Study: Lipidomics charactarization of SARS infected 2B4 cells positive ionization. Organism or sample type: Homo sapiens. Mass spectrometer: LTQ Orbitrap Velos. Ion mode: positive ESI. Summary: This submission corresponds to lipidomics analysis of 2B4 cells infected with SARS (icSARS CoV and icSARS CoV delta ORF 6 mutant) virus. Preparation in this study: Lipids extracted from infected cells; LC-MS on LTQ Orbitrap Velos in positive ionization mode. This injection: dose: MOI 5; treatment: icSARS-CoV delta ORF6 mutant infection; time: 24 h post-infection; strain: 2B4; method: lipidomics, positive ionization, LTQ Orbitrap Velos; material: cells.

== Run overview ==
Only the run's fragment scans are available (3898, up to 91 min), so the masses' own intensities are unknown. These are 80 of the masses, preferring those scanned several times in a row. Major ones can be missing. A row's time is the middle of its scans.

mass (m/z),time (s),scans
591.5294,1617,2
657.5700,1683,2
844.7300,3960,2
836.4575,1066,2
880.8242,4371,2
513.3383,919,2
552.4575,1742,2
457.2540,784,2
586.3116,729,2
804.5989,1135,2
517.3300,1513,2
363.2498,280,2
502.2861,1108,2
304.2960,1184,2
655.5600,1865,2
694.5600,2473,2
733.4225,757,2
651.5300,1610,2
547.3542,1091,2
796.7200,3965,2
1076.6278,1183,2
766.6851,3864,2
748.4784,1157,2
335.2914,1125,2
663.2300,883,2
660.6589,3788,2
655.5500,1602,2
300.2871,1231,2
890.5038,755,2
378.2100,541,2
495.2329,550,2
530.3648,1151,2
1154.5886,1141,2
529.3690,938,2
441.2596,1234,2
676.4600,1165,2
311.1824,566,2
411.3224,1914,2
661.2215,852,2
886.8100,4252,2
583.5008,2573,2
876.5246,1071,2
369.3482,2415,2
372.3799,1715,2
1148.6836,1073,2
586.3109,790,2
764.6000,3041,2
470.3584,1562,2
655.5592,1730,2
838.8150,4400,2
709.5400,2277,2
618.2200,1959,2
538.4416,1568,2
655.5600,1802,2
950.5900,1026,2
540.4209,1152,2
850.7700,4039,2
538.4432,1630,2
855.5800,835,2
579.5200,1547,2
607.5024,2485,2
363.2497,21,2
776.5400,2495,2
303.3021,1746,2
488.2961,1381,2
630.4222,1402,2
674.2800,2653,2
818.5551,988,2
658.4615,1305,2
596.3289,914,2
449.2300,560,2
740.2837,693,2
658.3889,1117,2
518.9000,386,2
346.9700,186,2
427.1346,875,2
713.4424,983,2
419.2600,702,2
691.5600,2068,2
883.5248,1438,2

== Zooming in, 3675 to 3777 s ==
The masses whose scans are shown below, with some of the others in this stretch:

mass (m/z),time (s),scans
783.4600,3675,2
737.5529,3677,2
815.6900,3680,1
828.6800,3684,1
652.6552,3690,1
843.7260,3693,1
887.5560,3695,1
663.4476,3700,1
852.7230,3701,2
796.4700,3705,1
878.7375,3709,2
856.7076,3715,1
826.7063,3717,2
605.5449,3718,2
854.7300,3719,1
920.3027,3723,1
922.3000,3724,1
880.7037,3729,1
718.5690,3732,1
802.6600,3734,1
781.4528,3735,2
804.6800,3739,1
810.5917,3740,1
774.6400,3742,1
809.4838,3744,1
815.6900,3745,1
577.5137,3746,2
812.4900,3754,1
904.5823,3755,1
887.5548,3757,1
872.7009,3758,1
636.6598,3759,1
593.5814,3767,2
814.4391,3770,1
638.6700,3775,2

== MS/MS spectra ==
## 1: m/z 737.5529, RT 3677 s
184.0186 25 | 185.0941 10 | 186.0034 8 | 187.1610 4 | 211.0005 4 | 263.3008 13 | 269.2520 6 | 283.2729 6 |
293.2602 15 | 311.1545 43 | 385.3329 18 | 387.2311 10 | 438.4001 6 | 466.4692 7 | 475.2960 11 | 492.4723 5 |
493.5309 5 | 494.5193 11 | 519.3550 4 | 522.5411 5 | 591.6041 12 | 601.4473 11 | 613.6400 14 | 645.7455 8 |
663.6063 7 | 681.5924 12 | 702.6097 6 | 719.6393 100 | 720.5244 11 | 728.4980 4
Tentative composition C42H78N2O6P+. This scan alone may not settle the call.

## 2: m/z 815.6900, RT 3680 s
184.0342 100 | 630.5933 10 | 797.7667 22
Tentative composition C47H96N2O6P+. This scan alone may not settle the call. Much of the strong signal is not assigned to this ion.

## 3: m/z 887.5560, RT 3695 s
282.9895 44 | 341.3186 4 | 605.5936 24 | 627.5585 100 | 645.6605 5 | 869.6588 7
A weak lead: PI 38:4, C47H83O13P, [M+H]+. This scan alone may not settle the call.
Assigned peaks: 341.3186 C25H41+

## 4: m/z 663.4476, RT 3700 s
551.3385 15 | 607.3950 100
Ion formula C42H64O4P+; adduct and structure open. This scan alone may not settle the call.

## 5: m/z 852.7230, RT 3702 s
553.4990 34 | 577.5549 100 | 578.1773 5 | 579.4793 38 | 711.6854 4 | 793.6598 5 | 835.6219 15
Tentative composition C51H98NO8+. This scan alone may not settle the call.

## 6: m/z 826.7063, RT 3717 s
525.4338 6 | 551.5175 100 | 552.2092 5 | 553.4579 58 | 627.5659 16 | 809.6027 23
Ion formula C49H96NO8+; adduct and structure open. This scan alone may not settle the call.

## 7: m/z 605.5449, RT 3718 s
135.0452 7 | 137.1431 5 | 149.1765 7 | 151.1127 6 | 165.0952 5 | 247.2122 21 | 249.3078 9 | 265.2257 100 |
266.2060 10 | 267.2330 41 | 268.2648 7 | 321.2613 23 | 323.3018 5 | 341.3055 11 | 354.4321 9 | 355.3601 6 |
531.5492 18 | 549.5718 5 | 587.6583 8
Ion formula C39H73O4+; adduct and structure open. This scan alone may not settle the call.

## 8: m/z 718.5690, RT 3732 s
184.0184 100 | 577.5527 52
Tentative composition C40H81NO7P+. This scan alone may not settle the call. Much of the strong signal is not assigned to this ion.

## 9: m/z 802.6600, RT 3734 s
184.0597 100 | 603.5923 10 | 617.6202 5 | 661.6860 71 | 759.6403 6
A weak lead: PC O-38:1, C46H92NO7P, [M+H]+. This scan alone may not settle the call.
Assigned peaks: 184.0597 C8H10NO4+

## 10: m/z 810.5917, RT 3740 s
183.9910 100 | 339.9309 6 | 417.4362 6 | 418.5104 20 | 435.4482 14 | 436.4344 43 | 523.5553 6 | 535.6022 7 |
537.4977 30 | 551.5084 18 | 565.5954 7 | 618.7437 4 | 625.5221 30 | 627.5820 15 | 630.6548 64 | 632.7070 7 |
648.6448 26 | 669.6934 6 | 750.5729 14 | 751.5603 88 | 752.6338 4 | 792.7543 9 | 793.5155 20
Tentative composition C46H85NO8P+. This scan alone may not settle the call.

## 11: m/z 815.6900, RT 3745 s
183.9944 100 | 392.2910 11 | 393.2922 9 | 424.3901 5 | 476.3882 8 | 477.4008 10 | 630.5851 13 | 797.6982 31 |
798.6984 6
Tentative composition C47H96N2O6P+. This scan alone may not settle the call.

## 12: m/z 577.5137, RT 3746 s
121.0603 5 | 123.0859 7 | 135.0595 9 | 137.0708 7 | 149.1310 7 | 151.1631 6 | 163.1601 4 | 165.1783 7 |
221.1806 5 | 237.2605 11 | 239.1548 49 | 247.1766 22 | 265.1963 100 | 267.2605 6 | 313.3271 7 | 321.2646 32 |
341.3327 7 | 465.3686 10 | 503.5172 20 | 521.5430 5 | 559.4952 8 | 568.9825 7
Ion formula C37H69O4+; adduct and structure open. This scan alone may not settle the call.

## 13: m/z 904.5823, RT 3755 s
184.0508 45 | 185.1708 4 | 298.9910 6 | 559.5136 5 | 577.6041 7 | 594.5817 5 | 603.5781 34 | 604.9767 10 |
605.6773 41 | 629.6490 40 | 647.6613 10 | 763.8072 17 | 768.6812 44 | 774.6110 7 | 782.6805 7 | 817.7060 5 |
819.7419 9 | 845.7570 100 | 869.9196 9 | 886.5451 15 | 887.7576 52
Tentative composition C47H87NO13P+. Much of the strong signal is not assigned to this ion.

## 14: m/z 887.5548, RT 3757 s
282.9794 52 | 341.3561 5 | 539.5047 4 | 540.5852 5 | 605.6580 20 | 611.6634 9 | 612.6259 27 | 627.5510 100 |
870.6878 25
Ion C45H85NaO13P+, likely [M+Na]+ of C45H85O13P; structure open. Class: Glycerophospholipids. This scan alone may not settle the call.
Assigned peaks: 282.9794 C5H9NaO10P+ | 627.5510 C38H75O6+

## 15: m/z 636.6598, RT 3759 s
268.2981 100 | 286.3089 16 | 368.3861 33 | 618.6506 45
Tentatively N-[(2S,3R)-3-hydroxyoctadecan-2-yl]tetracosanamide, CCCCCCCCCCCCCCCCCCCCCCCC(=O)NC(C)C(O)CCCCCCCCCCCCCCC or a related isomer (C42H85NO2, [M+H]+).
Assigned peaks: 268.2981 C18H38N+ | 286.3089 C18H40NO+ | 368.3861 C24H50NO+ | 618.6506 C42H84NO+ (loss of H2O)

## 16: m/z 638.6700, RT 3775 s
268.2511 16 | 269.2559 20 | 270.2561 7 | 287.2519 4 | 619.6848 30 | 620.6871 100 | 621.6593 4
Reads as inorganic or metal-containing ion. This scan alone may not settle the call.

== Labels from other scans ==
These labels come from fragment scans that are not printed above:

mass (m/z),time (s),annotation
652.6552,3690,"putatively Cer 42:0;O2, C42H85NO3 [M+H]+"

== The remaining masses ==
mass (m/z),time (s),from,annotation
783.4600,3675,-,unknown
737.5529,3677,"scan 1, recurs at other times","tentatively C42H78N2O6P+ (perhaps background, or a peak's tail)"
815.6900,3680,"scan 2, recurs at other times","tentatively C47H96N2O6P+ (the spectrum may be mixed) (perhaps background, or a peak's tail)"
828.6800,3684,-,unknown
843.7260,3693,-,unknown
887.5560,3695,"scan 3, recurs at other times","tentatively PI 38:4, C47H83O13P [M+H]+ (perhaps background, or a peak's tail)"
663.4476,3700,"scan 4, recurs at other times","probably C42H64O4P+ (perhaps background, or a peak's tail)"
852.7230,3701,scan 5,tentatively C51H98NO8+
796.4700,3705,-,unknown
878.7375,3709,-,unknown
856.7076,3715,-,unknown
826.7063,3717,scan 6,probably C49H96NO8+
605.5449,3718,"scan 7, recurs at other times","probably C39H73O4+ (perhaps background, or a peak's tail)"
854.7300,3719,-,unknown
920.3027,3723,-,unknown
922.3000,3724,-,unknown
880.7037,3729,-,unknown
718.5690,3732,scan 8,tentatively C40H81NO7P+ (the spectrum may be mixed)
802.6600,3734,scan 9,"tentatively PC O-38:1, C46H92NO7P [M+H]+"
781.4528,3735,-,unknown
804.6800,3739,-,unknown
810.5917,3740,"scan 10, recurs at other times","tentatively C46H85NO8P+ (perhaps background, or a peak's tail)"
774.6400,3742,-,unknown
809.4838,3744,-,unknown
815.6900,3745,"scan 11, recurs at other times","tentatively C47H96N2O6P+ (perhaps background, or a peak's tail)"
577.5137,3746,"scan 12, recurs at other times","probably C37H69O4+ (perhaps background, or a peak's tail)"
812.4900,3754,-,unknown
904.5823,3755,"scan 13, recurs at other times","tentatively C47H87NO13P+ (the spectrum may be mixed) (perhaps background, or a peak's tail)"
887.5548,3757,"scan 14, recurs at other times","probably C45H85O13P [M+Na]+ (perhaps background, or a peak's tail)"
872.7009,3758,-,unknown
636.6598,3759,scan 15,"tentatively N-[(2S,3R)-3-hydroxyoctadecan-2-yl]tetracosanamide or an isomer, C42H85NO2 [M+H]+"
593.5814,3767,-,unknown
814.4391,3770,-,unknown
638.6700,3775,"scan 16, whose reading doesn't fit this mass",unknown